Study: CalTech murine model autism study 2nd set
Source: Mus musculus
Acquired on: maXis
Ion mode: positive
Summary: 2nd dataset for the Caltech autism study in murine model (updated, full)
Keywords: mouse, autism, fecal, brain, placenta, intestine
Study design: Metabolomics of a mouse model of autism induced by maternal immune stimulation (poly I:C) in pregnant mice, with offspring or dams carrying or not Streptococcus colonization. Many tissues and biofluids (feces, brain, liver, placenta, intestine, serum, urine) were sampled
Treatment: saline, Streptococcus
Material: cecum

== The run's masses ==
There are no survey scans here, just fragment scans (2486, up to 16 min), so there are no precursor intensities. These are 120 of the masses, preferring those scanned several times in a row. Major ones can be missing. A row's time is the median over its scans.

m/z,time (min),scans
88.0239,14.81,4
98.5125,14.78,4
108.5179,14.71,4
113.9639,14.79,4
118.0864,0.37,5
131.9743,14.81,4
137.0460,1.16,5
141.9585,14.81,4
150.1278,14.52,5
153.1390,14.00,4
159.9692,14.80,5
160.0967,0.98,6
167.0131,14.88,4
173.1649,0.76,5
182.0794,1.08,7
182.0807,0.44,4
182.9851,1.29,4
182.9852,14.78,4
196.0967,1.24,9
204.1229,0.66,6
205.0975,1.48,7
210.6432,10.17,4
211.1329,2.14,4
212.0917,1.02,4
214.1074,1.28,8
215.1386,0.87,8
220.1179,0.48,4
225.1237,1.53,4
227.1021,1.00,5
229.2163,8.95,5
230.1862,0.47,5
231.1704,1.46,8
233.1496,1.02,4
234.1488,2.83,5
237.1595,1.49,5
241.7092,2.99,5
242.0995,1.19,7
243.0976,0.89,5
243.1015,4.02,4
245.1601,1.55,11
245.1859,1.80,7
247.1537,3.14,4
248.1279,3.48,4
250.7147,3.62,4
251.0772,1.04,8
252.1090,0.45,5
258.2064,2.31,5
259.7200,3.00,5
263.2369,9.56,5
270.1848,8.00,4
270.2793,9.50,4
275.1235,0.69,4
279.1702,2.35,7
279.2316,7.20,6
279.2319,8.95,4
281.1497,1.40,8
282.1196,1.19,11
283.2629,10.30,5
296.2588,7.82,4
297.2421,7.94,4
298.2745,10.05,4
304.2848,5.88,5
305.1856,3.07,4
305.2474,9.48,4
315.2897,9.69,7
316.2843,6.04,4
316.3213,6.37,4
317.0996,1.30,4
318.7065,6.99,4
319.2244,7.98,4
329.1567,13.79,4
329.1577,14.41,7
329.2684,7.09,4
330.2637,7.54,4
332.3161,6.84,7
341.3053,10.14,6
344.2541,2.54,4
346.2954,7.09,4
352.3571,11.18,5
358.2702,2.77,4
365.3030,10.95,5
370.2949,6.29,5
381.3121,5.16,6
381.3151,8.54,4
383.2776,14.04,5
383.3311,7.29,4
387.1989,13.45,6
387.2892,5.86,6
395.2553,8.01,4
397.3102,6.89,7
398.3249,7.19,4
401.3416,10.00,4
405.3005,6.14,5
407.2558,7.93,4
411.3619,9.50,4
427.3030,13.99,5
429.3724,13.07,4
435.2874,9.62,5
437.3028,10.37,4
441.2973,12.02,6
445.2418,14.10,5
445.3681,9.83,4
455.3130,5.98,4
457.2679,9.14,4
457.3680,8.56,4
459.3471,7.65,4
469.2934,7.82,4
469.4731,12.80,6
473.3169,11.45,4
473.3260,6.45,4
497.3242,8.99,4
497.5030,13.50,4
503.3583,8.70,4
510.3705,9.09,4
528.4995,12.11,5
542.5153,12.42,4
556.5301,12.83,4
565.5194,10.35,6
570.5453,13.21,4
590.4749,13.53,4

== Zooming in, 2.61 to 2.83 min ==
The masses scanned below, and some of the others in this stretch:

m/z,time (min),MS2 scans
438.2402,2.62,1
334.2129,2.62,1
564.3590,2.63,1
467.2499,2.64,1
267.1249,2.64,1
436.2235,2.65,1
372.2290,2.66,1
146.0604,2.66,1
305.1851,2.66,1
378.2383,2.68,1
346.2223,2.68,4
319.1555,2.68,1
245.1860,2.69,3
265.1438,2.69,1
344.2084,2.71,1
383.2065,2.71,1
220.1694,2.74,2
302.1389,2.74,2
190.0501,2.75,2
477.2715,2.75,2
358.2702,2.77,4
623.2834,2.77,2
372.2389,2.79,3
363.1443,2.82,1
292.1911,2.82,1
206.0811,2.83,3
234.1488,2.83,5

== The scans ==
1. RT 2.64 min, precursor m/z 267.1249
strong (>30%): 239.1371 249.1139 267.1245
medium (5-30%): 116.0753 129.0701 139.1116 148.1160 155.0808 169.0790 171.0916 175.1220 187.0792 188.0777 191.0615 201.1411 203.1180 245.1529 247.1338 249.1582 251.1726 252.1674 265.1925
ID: Tentative composition C15H15N4O+. Some main peaks are unassigned, so the spectrum may be mixed.

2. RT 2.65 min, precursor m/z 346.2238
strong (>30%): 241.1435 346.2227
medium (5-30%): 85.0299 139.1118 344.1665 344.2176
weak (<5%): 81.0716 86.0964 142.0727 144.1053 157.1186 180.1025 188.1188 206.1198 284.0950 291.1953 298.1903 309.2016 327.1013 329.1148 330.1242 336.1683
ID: Tentative composition C17H32NO6+. This spectrum alone may not be enough to confirm it.
Assigned peaks:
m/z 346.2227 C17H32NO6+ precursor
m/z 241.1435 C13H21O4+
m/z 180.1025 C10H14NO2+
m/z 139.1118 C9H15O+

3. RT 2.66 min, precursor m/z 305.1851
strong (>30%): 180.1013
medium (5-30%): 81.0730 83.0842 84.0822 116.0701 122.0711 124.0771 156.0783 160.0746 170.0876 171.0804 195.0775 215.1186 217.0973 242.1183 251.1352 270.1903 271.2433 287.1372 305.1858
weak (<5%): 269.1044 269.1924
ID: Fragments with one fitting formula: 124.0771 C7H10NO+, 116.0701 C5H10NO2+, 84.0822 C5H10N+. Formula candidates: C17H25N2O3+, score 0.24.

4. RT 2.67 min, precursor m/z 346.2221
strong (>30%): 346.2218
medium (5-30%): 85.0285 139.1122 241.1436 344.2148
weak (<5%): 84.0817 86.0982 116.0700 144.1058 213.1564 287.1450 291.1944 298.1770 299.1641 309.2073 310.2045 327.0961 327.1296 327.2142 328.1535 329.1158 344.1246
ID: Fragments with one fitting formula: 116.0700 C5H10NO2+, 85.0285 C4H5O2+, 84.0817 C5H10N+. Commonly read as 84.0817 (lysine or pipecolate immonium), though other structures fit.

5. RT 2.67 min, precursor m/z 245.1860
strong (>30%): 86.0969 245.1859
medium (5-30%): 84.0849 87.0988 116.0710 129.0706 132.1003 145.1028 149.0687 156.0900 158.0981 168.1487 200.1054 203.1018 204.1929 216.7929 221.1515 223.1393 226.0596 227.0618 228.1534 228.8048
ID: Tentatively Leucylleucine, CC(C)CC(N)C(=O)NC(CC(C)C)C(=O)O or a related isomer (C12H24N2O3, [M+H]+). Class: Carboxylic acids and derivatives.
Assigned peaks:
m/z 245.1859 C12H25N2O3+ precursor
m/z 129.0706 C10H9+
m/z 116.0710 C5H10NO2+
m/z 86.0969 C5H12N+
Structure candidates for C12H24N2O3 [M+H]+, most likely first:
Leucylleucine, CC(C)CC(N)C(=O)NC(CC(C)C)C(=O)O (0.08)
H-Leu-Ile-OH, CCC(C)C(NC(=O)C(N)CC(C)C)C(=O)O (0.05)
none of these (0.87)

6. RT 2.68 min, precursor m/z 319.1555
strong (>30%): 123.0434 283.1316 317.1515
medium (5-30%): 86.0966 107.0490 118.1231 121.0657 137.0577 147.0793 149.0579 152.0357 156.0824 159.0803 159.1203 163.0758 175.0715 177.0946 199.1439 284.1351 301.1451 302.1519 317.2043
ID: Mass differences fit H2O to 301.1451. Fragments with one fitting formula: 121.0657 C8H9O+, 118.1231 C6H16NO+, 86.0966 C5H12N+.

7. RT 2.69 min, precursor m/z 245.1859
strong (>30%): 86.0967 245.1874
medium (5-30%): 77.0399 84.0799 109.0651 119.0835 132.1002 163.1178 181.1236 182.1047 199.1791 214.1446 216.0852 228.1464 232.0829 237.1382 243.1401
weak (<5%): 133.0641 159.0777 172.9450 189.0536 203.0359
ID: Likely formula C12H24N2O3 ([M+H]+, ion C12H25N2O3+). Class: Carboxylic acids and derivatives.
Assigned peaks:
m/z 245.1874 C12H25N2O3+ precursor
m/z 214.1446 C11H20NO3+ loss of CH5N
m/z 181.1236 C11H17O2+
m/z 159.0777 C6H11N2O3+ loss of C6H14
m/z 133.0641 C9H9O+
m/z 109.0651 C7H9O+
m/z 86.0967 C5H12N+
m/z 84.0799 C5H10N+
m/z 77.0399 C6H5+
Structure candidates for C12H24N2O3 [M+H]+, most likely first:
Leucylleucine, CC(C)CC(N)C(=O)NC(CC(C)C)C(=O)O (0.10)
H-Leu-Ile-OH, CCC(C)C(NC(=O)C(N)CC(C)C)C(=O)O (0.05)
none of these (0.85)

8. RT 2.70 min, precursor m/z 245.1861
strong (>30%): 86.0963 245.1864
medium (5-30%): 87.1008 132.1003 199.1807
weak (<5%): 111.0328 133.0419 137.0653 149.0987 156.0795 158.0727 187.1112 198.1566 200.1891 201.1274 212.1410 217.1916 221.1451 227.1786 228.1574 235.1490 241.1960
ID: Likely formula C12H24N2O3 ([M+H]+, ion C12H25N2O3+). Class: Carboxylic acids and derivatives. A better scan would help confirm this.
Assigned peaks:
m/z 245.1864 C12H25N2O3+ precursor
m/z 199.1807 C11H23N2O+ loss of CH2O2
m/z 86.0963 C5H12N+
Structure candidates for C12H24N2O3 [M+H]+, most likely first:
Leucylleucine, CC(C)CC(N)C(=O)NC(CC(C)C)C(=O)O (0.08)
H-Leu-Ile-OH, CCC(C)C(NC(=O)C(N)CC(C)C)C(=O)O (0.04)
none of these (0.88)

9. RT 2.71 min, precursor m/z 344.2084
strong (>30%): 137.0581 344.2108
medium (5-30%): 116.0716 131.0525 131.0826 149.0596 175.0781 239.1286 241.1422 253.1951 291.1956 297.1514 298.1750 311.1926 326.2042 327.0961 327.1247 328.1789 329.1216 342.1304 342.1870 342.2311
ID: Fragments with one fitting formula: 116.0716 C5H10NO2+.

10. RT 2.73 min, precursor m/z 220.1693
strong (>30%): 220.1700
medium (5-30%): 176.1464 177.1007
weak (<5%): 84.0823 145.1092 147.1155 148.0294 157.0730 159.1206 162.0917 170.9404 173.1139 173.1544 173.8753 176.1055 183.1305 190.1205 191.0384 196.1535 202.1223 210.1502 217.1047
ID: Tentative composition C14H22NO+.

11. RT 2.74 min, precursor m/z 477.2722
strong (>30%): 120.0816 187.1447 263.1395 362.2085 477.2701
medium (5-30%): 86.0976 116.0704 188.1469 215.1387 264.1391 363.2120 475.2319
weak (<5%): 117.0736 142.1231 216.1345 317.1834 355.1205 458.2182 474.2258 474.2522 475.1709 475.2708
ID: Likely formula C24H36N4O6 ([M+H]+, ion C24H37N4O6+). Class: Polypeptides.
Assigned peaks:
m/z 477.2701 C24H37N4O6+ precursor
m/z 362.2085 C19H28N3O4+
m/z 263.1395 C14H19N2O3+
m/z 216.1345 C9H18N3O3+
m/z 215.1387 C10H19N2O3+
m/z 187.1447 C9H19N2O2+
m/z 120.0816 C8H10N+
m/z 116.0704 C5H10NO2+
m/z 86.0976 C5H12N+
Structure candidates for C24H36N4O6 [M+H]+, most likely first:
CCC(C)C(NC(=O)C(N)C(C)O)C(=O)NC(Cc1ccccc1)C(=O)N1CCCC1C(=O)O (in silico) (0.11)
CC(C)CC(NC(=O)C(N)C(C)O)C(=O)NC(Cc1ccccc1)C(=O)N1CCCC1C(=O)O (in silico) (0.06)
none of these (0.83)

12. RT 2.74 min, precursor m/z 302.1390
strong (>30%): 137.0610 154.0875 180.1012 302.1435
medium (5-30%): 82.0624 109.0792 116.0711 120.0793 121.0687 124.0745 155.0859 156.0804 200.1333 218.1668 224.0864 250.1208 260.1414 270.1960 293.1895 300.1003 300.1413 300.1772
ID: Likely formula C17H19NO4 ([M+H]+, ion C17H20NO4+).
Assigned peaks:
m/z 180.1012 C10H14NO2+
m/z 156.0804 C11H10N+
m/z 155.0859 C12H11+
m/z 154.0875 C8H12NO2+
m/z 137.0610 C8H9O2+
m/z 116.0711 C5H10NO2+
Structure candidates for C17H19NO4 [M+H]+, most likely first:
COc1ccc(CC(=O)NCCc2ccc(O)c(O)c2)cc1 (0.15)
none of these (0.85)

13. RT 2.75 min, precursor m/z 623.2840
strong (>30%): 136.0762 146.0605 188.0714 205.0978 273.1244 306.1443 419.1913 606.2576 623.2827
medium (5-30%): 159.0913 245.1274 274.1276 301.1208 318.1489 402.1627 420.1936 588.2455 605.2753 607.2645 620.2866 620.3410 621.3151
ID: Mass differences fit NH3 to 606.2576, H2O to 605.2753, H2O + NH3 to 588.2455. Formula candidates: C30H43N2O12+, score 0.20.

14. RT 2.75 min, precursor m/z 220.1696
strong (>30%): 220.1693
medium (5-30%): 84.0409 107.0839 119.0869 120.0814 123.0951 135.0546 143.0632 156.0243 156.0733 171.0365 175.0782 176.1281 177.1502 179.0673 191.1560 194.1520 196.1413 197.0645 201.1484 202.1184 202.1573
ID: Tentative composition C14H22NO+.

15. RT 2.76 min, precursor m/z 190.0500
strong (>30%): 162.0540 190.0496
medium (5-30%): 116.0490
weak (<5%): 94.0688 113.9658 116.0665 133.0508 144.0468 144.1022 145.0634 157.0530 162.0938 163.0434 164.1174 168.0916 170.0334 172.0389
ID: Likely formula C10H7NO3 ([M+H]+, ion C10H8NO3+).
Assigned peaks:
m/z 190.0496 C10H8NO3+ precursor
m/z 172.0389 C10H6NO2+ loss of H2O
m/z 162.0540 C9H8NO2+ loss of CO
m/z 116.0490 C8H6N+ loss of C2H2O3
Structure candidates for C10H7NO3 [M+H]+, most likely first:
8-hydroxy-2-quinolinecarboxylic acid, O=C(O)c1ccc2cccc(O)c2n1 (0.12)
Kynurenic acid, O=C(O)c1cc(=O)c2ccccc2[nH]1 (0.05)
none of these (0.83)

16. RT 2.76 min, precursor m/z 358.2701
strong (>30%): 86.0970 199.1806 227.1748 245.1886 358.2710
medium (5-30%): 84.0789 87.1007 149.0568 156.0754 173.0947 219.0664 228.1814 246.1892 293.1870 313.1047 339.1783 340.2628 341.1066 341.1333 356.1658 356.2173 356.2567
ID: Likely formula C18H35N3O4 ([M+H]+, ion C18H36N3O4+).
Assigned peaks:
m/z 358.2710 C18H36N3O4+ precursor
m/z 340.2628 C18H34N3O3+ loss of H2O
m/z 227.1748 C12H23N2O2+
m/z 199.1806 C11H23N2O+
m/z 149.0568 C4H9N2O4+
m/z 86.0970 C5H12N+
Structure candidates for C18H35N3O4 [M+H]+, most likely first:
Leu-leu-leu, CC(C)CC(N)C(=O)NC(CC(C)C)C(=O)NC(CC(C)C)C(=O)O (0.14)
Ile-Ile-Ile, CCC(C)C(N)C(=O)NC(C(=O)NC(C(=O)O)C(C)CC)C(C)CC (0.04)
Ile-Leu-Leu, CCC(C)C(N)C(=O)NC(CC(C)C)C(=O)NC(CC(C)C)C(=O)O (0.03)
Leu-Ile-Leu, CCC(C)C(NC(=O)C(N)CC(C)C)C(=O)NC(CC(C)C)C(=O)O (0.03)
none of these (0.76)

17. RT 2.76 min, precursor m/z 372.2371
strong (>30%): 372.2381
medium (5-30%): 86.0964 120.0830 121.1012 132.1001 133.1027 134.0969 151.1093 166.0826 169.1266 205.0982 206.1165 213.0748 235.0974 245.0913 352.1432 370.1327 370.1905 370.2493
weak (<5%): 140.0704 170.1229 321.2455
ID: Fragments with one fitting formula: 134.0969 C9H12N+, 133.1027 C10H13+, 121.1012 C9H13+, 86.0964 C5H12N+. Commonly read as 86.0964 (leucine or isoleucine immonium), though other structures fit.

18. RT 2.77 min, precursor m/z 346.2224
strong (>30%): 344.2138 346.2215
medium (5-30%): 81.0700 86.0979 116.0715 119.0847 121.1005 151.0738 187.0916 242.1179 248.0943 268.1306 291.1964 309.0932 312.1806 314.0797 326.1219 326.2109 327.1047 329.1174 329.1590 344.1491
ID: Tentative composition C17H32NO6+. This spectrum alone may not be enough to confirm it.

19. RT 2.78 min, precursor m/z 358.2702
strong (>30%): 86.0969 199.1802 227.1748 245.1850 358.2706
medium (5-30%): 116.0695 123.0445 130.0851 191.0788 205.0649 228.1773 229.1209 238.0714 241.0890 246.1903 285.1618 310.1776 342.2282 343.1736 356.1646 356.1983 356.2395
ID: Tentative composition C18H36N3O4+. A better scan would help confirm this.
Assigned peaks:
m/z 358.2706 C18H36N3O4+ precursor
m/z 245.1850 C12H25N2O3+
m/z 227.1748 C12H23N2O2+
m/z 199.1802 C11H23N2O+
m/z 123.0445 C7H7O2+
m/z 86.0969 C5H12N+
Structure candidates for C18H35N3O4 [M+H]+, most likely first:
Leu-leu-leu, CC(C)CC(N)C(=O)NC(CC(C)C)C(=O)NC(CC(C)C)C(=O)O (0.13)
Ile-Ile-Ile, CCC(C)C(N)C(=O)NC(C(=O)NC(C(=O)O)C(C)CC)C(C)CC (0.06)
Ile-Leu-Leu, CCC(C)C(N)C(=O)NC(CC(C)C)C(=O)NC(CC(C)C)C(=O)O (0.05)
Leu-Ile-Ile, CCC(C)C(NC(=O)C(NC(=O)C(N)CC(C)C)C(C)CC)C(=O)O (0.04)
Leu-Leu-Ile, CCC(C)C(NC(=O)C(CC(C)C)NC(=O)C(N)CC(C)C)C(=O)O (0.04)
none of these (0.68)

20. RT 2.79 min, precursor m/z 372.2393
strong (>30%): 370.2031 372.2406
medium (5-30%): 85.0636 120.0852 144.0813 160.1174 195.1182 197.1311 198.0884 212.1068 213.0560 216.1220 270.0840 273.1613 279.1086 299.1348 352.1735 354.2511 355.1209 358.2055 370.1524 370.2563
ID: Fragments with one fitting formula: 144.0813 C10H10N+.

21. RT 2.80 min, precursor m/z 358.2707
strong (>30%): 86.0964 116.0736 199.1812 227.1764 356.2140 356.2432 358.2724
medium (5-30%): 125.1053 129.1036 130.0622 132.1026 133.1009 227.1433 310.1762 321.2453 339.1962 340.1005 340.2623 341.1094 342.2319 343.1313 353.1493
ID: Tentative composition C18H36N3O4+.

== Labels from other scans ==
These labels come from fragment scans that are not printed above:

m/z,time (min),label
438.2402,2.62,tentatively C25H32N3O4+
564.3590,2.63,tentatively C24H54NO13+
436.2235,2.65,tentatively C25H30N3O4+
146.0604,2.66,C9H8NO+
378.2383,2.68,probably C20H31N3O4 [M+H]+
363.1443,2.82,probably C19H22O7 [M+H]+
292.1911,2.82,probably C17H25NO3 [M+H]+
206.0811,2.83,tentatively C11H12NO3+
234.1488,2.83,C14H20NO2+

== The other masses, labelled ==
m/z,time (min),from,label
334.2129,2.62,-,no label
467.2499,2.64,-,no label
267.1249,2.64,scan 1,tentatively C15H15N4O+ (the spectrum may be mixed)
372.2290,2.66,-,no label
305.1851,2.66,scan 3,no label
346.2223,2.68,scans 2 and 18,tentatively C17H32NO6+
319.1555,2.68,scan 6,no label
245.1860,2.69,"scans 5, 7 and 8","tentatively Leucylleucine or an isomer, C12H24N2O3 [M+H]+"
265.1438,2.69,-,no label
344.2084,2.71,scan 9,no label
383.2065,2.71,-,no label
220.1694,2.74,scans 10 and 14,tentatively C14H22NO+
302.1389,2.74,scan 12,probably C17H19NO4 [M+H]+
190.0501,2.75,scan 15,probably C10H7NO3 [M+H]+
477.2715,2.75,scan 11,probably C24H36N4O6 [M+H]+
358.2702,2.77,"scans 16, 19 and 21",probably C18H35N3O4 [M+H]+
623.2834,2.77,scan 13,no label
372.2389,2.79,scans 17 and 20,no label